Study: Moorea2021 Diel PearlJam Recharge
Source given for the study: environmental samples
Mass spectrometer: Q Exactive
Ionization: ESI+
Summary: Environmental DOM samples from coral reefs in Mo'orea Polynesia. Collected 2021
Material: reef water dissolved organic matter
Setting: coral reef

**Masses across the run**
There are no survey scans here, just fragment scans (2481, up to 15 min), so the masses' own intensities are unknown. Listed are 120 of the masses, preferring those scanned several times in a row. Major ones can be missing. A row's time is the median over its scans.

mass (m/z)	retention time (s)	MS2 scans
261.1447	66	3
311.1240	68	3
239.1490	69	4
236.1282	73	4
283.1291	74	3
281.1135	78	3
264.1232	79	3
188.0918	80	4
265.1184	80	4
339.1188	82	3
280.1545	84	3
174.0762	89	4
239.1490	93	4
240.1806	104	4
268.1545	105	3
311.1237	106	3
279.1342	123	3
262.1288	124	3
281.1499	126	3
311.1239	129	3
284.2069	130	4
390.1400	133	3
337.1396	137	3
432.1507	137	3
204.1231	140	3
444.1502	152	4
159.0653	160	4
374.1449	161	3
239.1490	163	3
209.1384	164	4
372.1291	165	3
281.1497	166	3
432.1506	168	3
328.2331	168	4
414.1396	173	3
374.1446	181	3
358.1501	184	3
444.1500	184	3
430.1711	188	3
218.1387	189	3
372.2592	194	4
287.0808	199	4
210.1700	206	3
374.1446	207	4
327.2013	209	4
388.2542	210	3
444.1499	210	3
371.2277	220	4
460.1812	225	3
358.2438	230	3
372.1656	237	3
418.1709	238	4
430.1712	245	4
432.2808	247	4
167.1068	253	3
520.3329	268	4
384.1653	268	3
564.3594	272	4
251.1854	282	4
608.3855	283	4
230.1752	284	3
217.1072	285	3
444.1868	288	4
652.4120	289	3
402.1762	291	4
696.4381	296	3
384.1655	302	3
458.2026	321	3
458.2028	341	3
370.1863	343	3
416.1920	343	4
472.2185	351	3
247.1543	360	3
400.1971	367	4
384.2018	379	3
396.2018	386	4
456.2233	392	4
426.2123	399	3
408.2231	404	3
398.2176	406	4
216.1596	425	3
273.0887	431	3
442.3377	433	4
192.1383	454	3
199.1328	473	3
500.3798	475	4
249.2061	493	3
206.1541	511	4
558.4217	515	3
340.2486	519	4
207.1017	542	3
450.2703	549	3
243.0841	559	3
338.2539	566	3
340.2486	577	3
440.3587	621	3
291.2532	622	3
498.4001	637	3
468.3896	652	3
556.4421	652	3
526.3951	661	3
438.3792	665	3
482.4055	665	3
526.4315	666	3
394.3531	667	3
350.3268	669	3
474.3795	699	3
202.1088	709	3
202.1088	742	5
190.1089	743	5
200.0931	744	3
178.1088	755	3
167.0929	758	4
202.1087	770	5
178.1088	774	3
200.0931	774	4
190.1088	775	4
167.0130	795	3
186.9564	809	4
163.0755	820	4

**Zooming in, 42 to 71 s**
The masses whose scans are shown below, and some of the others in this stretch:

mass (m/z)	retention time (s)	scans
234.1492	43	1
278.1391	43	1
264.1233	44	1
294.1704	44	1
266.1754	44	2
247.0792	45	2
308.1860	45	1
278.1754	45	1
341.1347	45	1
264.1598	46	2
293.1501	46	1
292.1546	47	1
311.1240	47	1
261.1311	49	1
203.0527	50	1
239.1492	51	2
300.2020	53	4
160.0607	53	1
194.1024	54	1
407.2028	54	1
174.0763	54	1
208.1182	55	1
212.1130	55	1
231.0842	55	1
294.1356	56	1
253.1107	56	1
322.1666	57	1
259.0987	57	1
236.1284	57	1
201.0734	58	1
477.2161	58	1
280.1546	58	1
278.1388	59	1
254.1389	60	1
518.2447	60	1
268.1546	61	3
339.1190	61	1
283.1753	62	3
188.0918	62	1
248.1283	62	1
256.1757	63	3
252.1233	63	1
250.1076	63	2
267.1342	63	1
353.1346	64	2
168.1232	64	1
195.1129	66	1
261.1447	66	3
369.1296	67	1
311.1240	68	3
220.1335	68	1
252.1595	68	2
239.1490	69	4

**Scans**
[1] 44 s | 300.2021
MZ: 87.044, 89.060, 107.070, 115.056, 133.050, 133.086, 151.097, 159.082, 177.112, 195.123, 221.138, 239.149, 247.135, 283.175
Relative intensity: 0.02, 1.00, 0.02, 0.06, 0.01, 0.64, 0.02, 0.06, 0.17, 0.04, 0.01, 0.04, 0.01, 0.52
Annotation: Best structure, with high confidence: Hexaethylene glycol, OCCOCCOCCOCCOCCOCCO (C12H26O7, [M+NH4]+).
Structure candidates for C12H26O7 [M+NH4]+, most likely first:
  0.94 Hexaethylene glycol, OCCOCCOCCOCCOCCOCCO
  0.06 other
Fragment ions:
  m/z 89.060 C4H9O2+ (piece *CCOCCO)
  m/z 133.086 C6H13O3+ (piece *CCOCCOCCO)
  m/z 283.175 C12H27O7+

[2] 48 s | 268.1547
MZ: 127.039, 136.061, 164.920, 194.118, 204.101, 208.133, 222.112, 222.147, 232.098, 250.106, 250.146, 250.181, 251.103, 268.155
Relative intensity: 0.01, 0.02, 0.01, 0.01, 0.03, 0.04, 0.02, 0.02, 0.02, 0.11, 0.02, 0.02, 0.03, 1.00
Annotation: C14H22NO4+; most likely C14H21NO4 as [M+H]+. No structure assigned.

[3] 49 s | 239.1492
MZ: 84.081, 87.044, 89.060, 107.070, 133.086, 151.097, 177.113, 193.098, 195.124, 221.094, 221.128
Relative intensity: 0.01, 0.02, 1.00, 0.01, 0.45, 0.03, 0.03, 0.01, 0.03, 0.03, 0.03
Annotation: Likely pentaethylene glycol, OCCOCCOCCOCCOCCO or a close isomer (C10H22O6, [M+H]+).
Structure candidates for C10H22O6 [M+H]+, most likely first:
  0.42 pentaethylene glycol, OCCOCCOCCOCCOCCO
  0.58 other
Fragment ions:
  m/z 89.060 C4H9O2+
  m/z 133.086 C6H13O3+

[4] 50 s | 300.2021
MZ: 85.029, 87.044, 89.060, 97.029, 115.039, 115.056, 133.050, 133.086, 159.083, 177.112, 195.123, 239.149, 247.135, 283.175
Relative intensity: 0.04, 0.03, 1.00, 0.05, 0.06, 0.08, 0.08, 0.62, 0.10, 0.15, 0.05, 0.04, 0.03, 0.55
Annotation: Best structure, with high confidence: Hexaethylene glycol, OCCOCCOCCOCCOCCOCCO (C12H26O7, [M+NH4]+). Class: Organooxygen compounds.
Structure candidates for C12H26O7 [M+NH4]+, most likely first:
  0.92 Hexaethylene glycol, OCCOCCOCCOCCOCCOCCO
  0.08 other
Fragment ions:
  m/z 85.029 C4H5O2+
  m/z 89.060 C4H9O2+ (piece *CCOCCO)
  m/z 97.029 C5H5O2+
  m/z 115.039 C5H7O3+
  m/z 133.050 C5H9O4+
  m/z 133.086 C6H13O3+ (piece *CCOCCOCCO)
  m/z 195.123 C8H19O5+ (piece *OCCOCCOCCOCCO)
  m/z 239.149 C10H23O6+ (piece *OCCOCCOCCOCCOCCO)
  m/z 283.175 C12H27O7+

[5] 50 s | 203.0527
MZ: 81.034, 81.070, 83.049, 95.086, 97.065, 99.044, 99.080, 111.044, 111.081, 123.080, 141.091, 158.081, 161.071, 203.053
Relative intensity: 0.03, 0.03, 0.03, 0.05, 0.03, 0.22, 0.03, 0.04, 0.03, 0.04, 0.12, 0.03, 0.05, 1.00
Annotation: Tentative composition C6H12NaO6+.
Fragment ions:
  m/z 81.034 C5H5O+
  m/z 83.049 C5H7O+
  m/z 99.044 C5H7O2+
  m/z 111.044 C6H7O2+
  m/z 203.053 C6H12NaO6+ (precursor)

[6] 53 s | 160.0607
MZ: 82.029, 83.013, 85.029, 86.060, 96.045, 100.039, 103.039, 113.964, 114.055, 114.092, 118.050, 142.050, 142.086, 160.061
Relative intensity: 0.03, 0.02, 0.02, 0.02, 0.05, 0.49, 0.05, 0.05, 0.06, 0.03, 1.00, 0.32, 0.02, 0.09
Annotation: C6H10NO4+; most likely C6H9NO4 as [M+H]+. No structure assigned.
Fragment ions:
  m/z 96.045 C5H6NO+
  m/z 100.039 C4H6NO2+
  m/z 103.039 C4H7O3+
  m/z 114.055 C5H8NO2+
  m/z 118.050 C4H8NO3+
  m/z 142.050 C6H8NO3+
  m/z 160.061 C6H10NO4+ (precursor)

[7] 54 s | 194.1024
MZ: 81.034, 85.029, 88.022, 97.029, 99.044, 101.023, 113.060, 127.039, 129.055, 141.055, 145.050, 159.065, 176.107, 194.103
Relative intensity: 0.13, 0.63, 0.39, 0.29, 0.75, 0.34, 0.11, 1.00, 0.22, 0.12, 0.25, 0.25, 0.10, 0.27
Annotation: C7H16NO5+; most likely C7H12O5 as [M+NH4]+. No structure assigned.
Fragment ions:
  m/z 81.034 C5H5O+
  m/z 85.029 C4H5O2+
  m/z 97.029 C5H5O2+
  m/z 99.044 C5H7O2+
  m/z 101.023 C4H5O3+
  m/z 113.060 C6H9O2+
  m/z 127.039 C6H7O3+
  m/z 129.055 C6H9O3+
  m/z 141.055 C7H9O3+
  m/z 145.050 C6H9O4+
  m/z 159.065 C7H11O4+
  m/z 194.103 C7H16NO5+ (precursor)

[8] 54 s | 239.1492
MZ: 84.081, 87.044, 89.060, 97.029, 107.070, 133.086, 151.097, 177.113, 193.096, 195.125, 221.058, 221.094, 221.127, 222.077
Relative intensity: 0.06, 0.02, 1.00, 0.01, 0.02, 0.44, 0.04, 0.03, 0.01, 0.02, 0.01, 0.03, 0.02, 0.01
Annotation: Likely pentaethylene glycol, OCCOCCOCCOCCOCCO or a close isomer (C10H22O6, [M+H]+).
Structure candidates for C10H22O6 [M+H]+, most likely first:
  0.42 pentaethylene glycol, OCCOCCOCCOCCOCCO
  0.58 other
Fragment ions:
  m/z 89.060 C4H9O2+
  m/z 133.086 C6H13O3+

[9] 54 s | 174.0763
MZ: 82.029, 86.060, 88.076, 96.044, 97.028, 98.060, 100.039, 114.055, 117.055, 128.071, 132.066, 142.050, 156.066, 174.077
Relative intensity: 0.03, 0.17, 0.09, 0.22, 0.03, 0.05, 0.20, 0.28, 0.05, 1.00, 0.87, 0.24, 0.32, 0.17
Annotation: Ion formula C7H12NO4+; adduct and structure open.
Fragment ions:
  m/z 86.060 C4H8NO+
  m/z 88.076 C4H10NO+
  m/z 96.044 C5H6NO+
  m/z 98.060 C5H8NO+
  m/z 100.039 C4H6NO2+
  m/z 114.055 C5H8NO2+
  m/z 117.055 C5H9O3+
  m/z 128.071 C6H10NO2+
  m/z 132.066 C5H10NO3+
  m/z 142.050 C6H8NO3+
  m/z 156.066 C7H10NO3+
  m/z 174.077 C7H12NO4+ (precursor)

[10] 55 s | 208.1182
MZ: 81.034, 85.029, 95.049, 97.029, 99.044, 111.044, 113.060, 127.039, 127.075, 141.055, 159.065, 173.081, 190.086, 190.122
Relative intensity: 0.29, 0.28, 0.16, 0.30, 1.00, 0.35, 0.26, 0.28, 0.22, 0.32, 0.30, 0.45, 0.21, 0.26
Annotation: Ion formula C8H18NO5+; adduct and structure open.
Fragment ions:
  m/z 81.034 C5H5O+
  m/z 85.029 C4H5O2+
  m/z 95.049 C6H7O+
  m/z 97.029 C5H5O2+
  m/z 99.044 C5H7O2+
  m/z 111.044 C6H7O2+
  m/z 113.060 C6H9O2+
  m/z 127.039 C6H7O3+
  m/z 127.075 C7H11O2+
  m/z 141.055 C7H9O3+
  m/z 159.065 C7H11O4+
  m/z 173.081 C8H13O4+

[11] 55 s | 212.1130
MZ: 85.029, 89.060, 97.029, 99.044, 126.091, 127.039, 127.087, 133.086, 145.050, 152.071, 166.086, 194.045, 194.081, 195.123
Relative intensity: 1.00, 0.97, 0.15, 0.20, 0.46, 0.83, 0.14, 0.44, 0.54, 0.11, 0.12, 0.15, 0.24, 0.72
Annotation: C7H18NO6+; most likely C7H14O6 as [M+NH4]+. No structure assigned.
Structure candidates for C7H14O6 [M+NH4]+, most likely first:
  0.12 Methyl beta-galactoside, COC1OC(CO)C(O)C(O)C1O
  0.06 1-(5-hydroxy-4-methoxy-1,3-dioxan-2-yl)ethane-1,2-diol, COC1OC(C(O)CO)OCC1O
  0.82 other
Fragment ions:
  m/z 85.029 C4H5O2+
  m/z 89.060 C4H9O2+
  m/z 97.029 C5H5O2+
  m/z 99.044 C5H7O2+
  m/z 127.039 C6H7O3+
  m/z 133.086 C6H13O3+
  m/z 145.050 C6H9O4+

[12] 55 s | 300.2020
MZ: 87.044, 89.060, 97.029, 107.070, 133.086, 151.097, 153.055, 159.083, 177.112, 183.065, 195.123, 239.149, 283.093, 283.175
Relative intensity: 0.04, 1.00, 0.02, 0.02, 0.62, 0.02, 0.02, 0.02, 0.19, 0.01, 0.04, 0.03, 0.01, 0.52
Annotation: Best structure, with high confidence: Hexaethylene glycol, OCCOCCOCCOCCOCCOCCO (C12H26O7, [M+NH4]+). Class: Organooxygen compounds.
Structure candidates for C12H26O7 [M+NH4]+, most likely first:
  0.95 Hexaethylene glycol, OCCOCCOCCOCCOCCOCCO
  0.05 other
Fragment ions:
  m/z 87.044 C4H7O2+
  m/z 89.060 C4H9O2+ (piece *CCOCCO)
  m/z 133.086 C6H13O3+ (piece *CCOCCOCCO)
  m/z 283.175 C12H27O7+

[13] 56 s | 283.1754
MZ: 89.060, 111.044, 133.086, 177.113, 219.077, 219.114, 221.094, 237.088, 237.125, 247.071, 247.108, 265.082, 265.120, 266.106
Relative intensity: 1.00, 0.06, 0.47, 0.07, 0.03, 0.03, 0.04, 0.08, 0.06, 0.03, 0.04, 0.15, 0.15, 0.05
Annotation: By mass alone: 133.086 C6H13O3+, 89.060 C4H9O2+. Ranked ion formulas (unconfirmed): C12H27O7+, score 0.22. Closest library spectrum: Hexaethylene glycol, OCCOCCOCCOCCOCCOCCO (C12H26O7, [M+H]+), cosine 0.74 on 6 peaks; too weak to name it.

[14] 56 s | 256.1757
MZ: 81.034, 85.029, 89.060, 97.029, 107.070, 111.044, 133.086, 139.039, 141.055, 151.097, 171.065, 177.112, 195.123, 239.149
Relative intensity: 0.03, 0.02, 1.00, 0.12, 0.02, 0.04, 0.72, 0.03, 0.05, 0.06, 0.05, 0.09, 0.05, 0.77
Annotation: [M+NH4]+ of C10H22O6, probably pentaethylene glycol, OCCOCCOCCOCCOCCO.
Structure candidates for C10H22O6 [M+NH4]+, most likely first:
  0.90 pentaethylene glycol, OCCOCCOCCOCCOCCO
  0.10 other
Fragment ions:
  m/z 89.060 C4H9O2+ (piece *CCOCCO)
  m/z 97.029 C5H5O2+
  m/z 111.044 C6H7O2+
  m/z 133.086 C6H13O3+ (piece *CCOCCOCCO)
  m/z 151.097 C6H15O4+ (piece *OCCOCCOCCO)
  m/z 177.112 C8H17O4+ (piece *CCOCCOCCOCCO)
  m/z 195.123 C8H19O5+ (piece *OCCOCCOCCOCCO)
  m/z 239.149 C10H23O6+

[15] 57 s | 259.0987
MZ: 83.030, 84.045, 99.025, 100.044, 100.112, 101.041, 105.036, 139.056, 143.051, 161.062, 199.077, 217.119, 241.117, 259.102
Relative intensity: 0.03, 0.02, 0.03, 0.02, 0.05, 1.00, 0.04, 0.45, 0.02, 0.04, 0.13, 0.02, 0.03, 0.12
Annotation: Precursor loses C2H4O2 to 199.077. Formula: undetermined. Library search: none.

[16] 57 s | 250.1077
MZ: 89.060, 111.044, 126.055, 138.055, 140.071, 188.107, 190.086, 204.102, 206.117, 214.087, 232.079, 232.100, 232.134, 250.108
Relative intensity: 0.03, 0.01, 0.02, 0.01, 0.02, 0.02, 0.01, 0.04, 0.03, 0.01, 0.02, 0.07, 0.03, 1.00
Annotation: Ion formula C13H16NO4+; adduct and structure open.
Fragment ions:
  m/z 89.060 C4H9O2+
  m/z 111.044 C6H7O2+
  m/z 126.055 C6H8NO2+
  m/z 138.055 C7H8NO2+
  m/z 140.071 C7H10NO2+
  m/z 188.107 C12H14NO+
  m/z 190.086 C11H12NO2+
  m/z 204.102 C12H14NO2+
  m/z 206.117 C12H16NO2+
  m/z 214.087 C13H12NO2+
  m/z 250.108 C13H16NO4+ (precursor)

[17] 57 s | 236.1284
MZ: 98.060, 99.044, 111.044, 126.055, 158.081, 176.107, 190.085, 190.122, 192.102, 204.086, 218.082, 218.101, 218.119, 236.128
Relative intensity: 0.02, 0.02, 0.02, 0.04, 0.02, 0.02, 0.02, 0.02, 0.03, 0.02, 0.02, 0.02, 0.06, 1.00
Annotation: Ion formula C13H18NO3+; adduct and structure open.
Fragment ions:
  m/z 98.060 C5H8NO+
  m/z 99.044 C5H7O2+
  m/z 111.044 C6H7O2+
  m/z 126.055 C6H8NO2+
  m/z 158.081 C7H12NO3+
  m/z 176.107 C11H14NO+
  m/z 190.122 C12H16NO+
  m/z 192.102 C11H14NO2+
  m/z 236.128 C13H18NO3+ (precursor)

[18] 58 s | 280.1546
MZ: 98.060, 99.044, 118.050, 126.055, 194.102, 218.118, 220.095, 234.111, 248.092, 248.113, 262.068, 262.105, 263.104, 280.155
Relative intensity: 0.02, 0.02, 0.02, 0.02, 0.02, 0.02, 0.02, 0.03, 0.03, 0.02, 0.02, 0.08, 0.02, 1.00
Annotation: Tentative composition C15H22NO4+.
Fragment ions:
  m/z 98.060 C5H8NO+
  m/z 99.044 C5H7O2+
  m/z 118.050 C4H8NO3+
  m/z 126.055 C6H8NO2+
  m/z 218.118 C13H16NO2+
  m/z 280.155 C15H22NO4+ (precursor)

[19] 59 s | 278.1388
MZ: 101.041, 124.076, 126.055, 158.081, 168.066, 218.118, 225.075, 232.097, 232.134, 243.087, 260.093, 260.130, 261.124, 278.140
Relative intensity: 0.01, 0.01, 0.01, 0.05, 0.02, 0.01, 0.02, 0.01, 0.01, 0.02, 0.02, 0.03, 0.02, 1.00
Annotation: Ion formula C15H20NO4+; adduct and structure open.
Fragment ions:
  m/z 124.076 C7H10NO+
  m/z 126.055 C6H8NO2+
  m/z 158.081 C7H12NO3+
  m/z 168.066 C8H10NO3+
  m/z 218.118 C13H16NO2+
  m/z 232.097 C13H14NO3+
  m/z 232.134 C14H18NO2+
  m/z 278.140 C15H20NO4+ (precursor)

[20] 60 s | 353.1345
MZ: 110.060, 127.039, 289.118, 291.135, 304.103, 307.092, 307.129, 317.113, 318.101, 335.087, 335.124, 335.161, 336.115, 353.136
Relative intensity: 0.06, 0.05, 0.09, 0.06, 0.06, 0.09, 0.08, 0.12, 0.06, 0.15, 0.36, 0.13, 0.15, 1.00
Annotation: Tentative composition C16H21N2O7+.
Fragment ions:
  m/z 110.060 C6H8NO+
  m/z 127.039 C6H7O3+
  m/z 289.118 C15H17N2O4+
  m/z 291.135 C15H19N2O4+
  m/z 307.092 C14H15N2O6+
  m/z 307.129 C15H19N2O5+
  m/z 317.113 C16H17N2O5+
  m/z 335.124 C16H19N2O6+
  m/z 353.136 C16H21N2O7+ (precursor)

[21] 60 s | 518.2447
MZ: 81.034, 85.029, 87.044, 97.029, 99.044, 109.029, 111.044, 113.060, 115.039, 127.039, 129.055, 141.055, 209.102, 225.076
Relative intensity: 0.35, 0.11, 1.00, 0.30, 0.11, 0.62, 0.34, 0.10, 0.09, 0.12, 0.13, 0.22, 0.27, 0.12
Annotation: C20H40NO14+; most likely C20H36O14 as [M+NH4]+. No structure assigned.
Fragment ions:
  m/z 81.034 C5H5O+
  m/z 85.029 C4H5O2+
  m/z 87.044 C4H7O2+
  m/z 97.029 C5H5O2+
  m/z 99.044 C5H7O2+
  m/z 109.029 C6H5O2+
  m/z 111.044 C6H7O2+
  m/z 113.060 C6H9O2+
  m/z 115.039 C5H7O3+
  m/z 127.039 C6H7O3+
  m/z 129.055 C6H9O3+
  m/z 141.055 C7H9O3+
  m/z 209.102 C8H17O6+
  m/z 225.076 C11H13O5+

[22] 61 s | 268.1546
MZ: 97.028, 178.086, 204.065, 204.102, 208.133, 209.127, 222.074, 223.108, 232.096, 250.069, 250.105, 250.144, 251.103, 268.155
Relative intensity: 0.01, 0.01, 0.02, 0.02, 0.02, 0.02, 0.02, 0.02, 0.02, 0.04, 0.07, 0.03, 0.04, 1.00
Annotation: Tentative composition C14H22NO4+.

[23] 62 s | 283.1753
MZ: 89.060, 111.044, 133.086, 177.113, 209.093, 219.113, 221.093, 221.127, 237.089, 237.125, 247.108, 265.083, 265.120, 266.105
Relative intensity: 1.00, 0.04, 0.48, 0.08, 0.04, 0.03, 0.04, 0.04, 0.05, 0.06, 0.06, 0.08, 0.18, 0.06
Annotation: By mass alone: 133.086 C6H13O3+, 89.060 C4H9O2+. Ranked ion formulas (unconfirmed): C12H27O7+, score 0.20. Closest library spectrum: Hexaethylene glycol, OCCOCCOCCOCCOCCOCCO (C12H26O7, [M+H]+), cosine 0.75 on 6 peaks; too weak to name it.

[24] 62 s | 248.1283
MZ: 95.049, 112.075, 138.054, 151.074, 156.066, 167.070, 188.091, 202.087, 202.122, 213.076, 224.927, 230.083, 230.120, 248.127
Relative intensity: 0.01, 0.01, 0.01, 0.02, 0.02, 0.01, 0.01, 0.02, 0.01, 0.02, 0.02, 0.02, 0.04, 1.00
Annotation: Tentative composition C14H18NO3+. This ion alone may not settle the call.
Fragment ions:
  m/z 95.049 C6H7O+
  m/z 112.075 C6H10NO+
  m/z 138.054 C7H8NO2+
  m/z 156.066 C7H10NO3+
  m/z 167.070 C9H11O3+
  m/z 202.087 C12H12NO2+
  m/z 202.122 C13H16NO+
  m/z 248.127 C14H18NO3+ (precursor)

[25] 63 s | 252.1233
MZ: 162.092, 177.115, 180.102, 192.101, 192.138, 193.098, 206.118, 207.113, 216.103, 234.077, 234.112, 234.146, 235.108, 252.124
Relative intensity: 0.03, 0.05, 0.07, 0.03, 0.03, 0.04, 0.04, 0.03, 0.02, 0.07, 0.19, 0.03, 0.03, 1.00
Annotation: Ion formula C13H18NO4+; adduct and structure open.
Fragment ions:
  m/z 162.092 C10H12NO+
  m/z 177.115 C11H15NO+•
  m/z 180.102 C10H14NO2+
  m/z 206.118 C12H16NO2+
  m/z 216.103 C13H14NO2+
  m/z 234.112 C13H16NO3+
  m/z 252.124 C13H18NO4+ (precursor)

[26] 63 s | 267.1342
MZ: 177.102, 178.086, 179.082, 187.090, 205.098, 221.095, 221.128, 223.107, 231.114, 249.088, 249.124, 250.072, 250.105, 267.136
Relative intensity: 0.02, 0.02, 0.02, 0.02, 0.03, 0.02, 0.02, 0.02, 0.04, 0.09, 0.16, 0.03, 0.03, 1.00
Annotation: Ion formula C13H19N2O4+; adduct and structure open.
Fragment ions:
  m/z 177.102 C10H13N2O+
  m/z 178.086 C10H12NO2+
  m/z 179.082 C9H11N2O2+
  m/z 205.098 C11H13N2O2+
  m/z 221.128 C12H17N2O2+
  m/z 223.107 C11H15N2O3+
  m/z 249.124 C13H17N2O3+
  m/z 267.136 C13H19N2O4+ (precursor)

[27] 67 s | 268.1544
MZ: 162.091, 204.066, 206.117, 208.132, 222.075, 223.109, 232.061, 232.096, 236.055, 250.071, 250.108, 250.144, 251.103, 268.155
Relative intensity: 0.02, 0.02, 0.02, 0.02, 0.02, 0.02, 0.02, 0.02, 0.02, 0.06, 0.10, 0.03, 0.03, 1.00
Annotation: Ion formula C14H22NO4+; adduct and structure open. This ion alone may not settle the call.

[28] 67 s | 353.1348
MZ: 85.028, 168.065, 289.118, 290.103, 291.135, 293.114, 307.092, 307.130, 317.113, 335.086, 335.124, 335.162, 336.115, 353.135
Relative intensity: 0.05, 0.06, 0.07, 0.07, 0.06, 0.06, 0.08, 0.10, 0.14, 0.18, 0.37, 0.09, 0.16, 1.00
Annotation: Tentative composition C16H21N2O7+.
Fragment ions:
  m/z 85.028 C4H5O2+
  m/z 168.065 C8H10NO3+
  m/z 289.118 C15H17N2O4+
  m/z 290.103 C15H16NO5+
  m/z 291.135 C15H19N2O4+
  m/z 293.114 C14H17N2O5+
  m/z 307.092 C14H15N2O6+
  m/z 307.130 C15H19N2O5+
  m/z 317.113 C16H17N2O5+
  m/z 335.124 C16H19N2O6+
  m/z 353.135 C16H21N2O7+ (precursor)

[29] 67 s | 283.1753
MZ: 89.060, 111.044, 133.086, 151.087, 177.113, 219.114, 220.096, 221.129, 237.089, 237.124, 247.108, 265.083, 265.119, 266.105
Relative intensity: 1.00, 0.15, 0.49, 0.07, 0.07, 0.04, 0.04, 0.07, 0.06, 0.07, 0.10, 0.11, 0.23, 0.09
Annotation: By mass alone: 151.087 C8H11N2O+, 133.086 C6H13O3+, 89.060 C4H9O2+. Ranked ion formulas (unconfirmed): C12H27O7+, score 0.21. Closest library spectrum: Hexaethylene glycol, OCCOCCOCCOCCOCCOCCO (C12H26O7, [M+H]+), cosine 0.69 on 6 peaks; too weak to name it.

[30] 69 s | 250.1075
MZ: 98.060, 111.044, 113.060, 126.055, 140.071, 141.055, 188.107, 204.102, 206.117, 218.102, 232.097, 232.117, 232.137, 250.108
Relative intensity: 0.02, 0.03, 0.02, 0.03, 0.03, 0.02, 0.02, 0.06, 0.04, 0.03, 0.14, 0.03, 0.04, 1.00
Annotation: Ion formula C13H16NO4+; adduct and structure open.
Fragment ions:
  m/z 98.060 C5H8NO+
  m/z 111.044 C6H7O2+
  m/z 113.060 C6H9O2+
  m/z 126.055 C6H8NO2+
  m/z 140.071 C7H10NO2+
  m/z 141.055 C7H9O3+
  m/z 188.107 C12H14NO+
  m/z 204.102 C12H14NO2+
  m/z 206.117 C12H16NO2+
  m/z 232.097 C13H14NO3+
  m/z 250.108 C13H16NO4+ (precursor)

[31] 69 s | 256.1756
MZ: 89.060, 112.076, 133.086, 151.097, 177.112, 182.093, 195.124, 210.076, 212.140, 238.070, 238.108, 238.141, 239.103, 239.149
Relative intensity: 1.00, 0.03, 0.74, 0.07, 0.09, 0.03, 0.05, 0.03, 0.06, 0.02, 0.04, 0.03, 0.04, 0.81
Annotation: Best structure, with high confidence: pentaethylene glycol, OCCOCCOCCOCCOCCO (C10H22O6, [M+NH4]+). Class: Organooxygen compounds.
Structure candidates for C10H22O6 [M+NH4]+, most likely first:
  0.90 pentaethylene glycol, OCCOCCOCCOCCOCCO
  0.10 other
Fragment ions:
  m/z 89.060 C4H9O2+ (piece *CCOCCO)
  m/z 133.086 C6H13O3+ (piece *CCOCCOCCO)
  m/z 151.097 C6H15O4+ (piece *OCCOCCOCCO)
  m/z 177.112 C8H17O4+ (piece *CCOCCOCCOCCO)
  m/z 195.124 C8H19O5+ (piece *OCCOCCOCCOCCO)
  m/z 239.149 C10H23O6+

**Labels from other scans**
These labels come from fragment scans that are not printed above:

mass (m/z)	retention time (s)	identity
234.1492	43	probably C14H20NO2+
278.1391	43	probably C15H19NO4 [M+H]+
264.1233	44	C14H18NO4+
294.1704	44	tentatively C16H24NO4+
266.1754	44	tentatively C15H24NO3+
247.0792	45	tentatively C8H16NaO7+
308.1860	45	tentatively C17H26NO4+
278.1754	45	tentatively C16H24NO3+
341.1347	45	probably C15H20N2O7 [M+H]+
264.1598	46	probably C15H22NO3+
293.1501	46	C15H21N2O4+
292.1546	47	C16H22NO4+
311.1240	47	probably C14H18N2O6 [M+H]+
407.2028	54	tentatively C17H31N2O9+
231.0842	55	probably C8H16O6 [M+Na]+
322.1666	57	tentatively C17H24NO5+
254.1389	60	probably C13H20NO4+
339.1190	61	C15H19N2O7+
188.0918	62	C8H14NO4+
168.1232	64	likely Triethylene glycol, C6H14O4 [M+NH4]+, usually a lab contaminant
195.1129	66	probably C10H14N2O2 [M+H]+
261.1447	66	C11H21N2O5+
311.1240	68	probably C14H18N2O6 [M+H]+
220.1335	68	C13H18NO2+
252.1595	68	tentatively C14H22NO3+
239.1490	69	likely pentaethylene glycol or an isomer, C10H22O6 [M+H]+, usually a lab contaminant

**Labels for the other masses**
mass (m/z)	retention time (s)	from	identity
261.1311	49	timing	probably [M+Na]+ of the molecule that gives 239.1492 (likely pentaethylene glycol or an isomer), usually a lab contaminant
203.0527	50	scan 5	tentatively C6H12NaO6+
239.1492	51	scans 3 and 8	likely pentaethylene glycol or an isomer, C10H22O6 [M+H]+, usually a lab contaminant
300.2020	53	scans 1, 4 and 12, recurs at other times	Hexaethylene glycol, C12H26O7 [M+NH4]+, usually a lab contaminant (perhaps background, or a peak's tail)
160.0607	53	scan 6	probably C6H9NO4 [M+H]+
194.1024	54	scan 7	probably C7H12O5 [M+NH4]+
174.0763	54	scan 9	C7H12NO4+
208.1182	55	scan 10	C8H18NO5+
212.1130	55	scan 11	probably C7H14O6 [M+NH4]+
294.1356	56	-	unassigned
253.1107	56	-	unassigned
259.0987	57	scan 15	unassigned
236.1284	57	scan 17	C13H18NO3+
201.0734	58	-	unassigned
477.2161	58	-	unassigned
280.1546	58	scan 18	tentatively C15H22NO4+
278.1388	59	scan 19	C15H20NO4+
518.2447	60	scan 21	probably C20H36O14 [M+NH4]+
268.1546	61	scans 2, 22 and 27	probably C14H21NO4 [M+H]+
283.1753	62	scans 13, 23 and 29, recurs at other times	unassigned (perhaps background, or a peak's tail)
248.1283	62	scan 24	tentatively C14H18NO3+
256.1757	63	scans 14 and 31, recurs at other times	likely pentaethylene glycol, C10H22O6 [M+NH4]+, usually a lab contaminant (perhaps background, or a peak's tail)
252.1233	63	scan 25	C13H18NO4+
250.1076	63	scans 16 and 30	C13H16NO4+
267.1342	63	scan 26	C13H19N2O4+
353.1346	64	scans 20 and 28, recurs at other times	tentatively C16H21N2O7+ (perhaps background, or a peak's tail)
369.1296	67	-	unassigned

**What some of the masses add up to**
- At 51 s, 2 masses probably come from one molecule, likely pentaethylene glycol or an isomer (C10H22O6), usually a lab contaminant: 239.1492 [M+H]+ and 261.1311 [M+Na]+.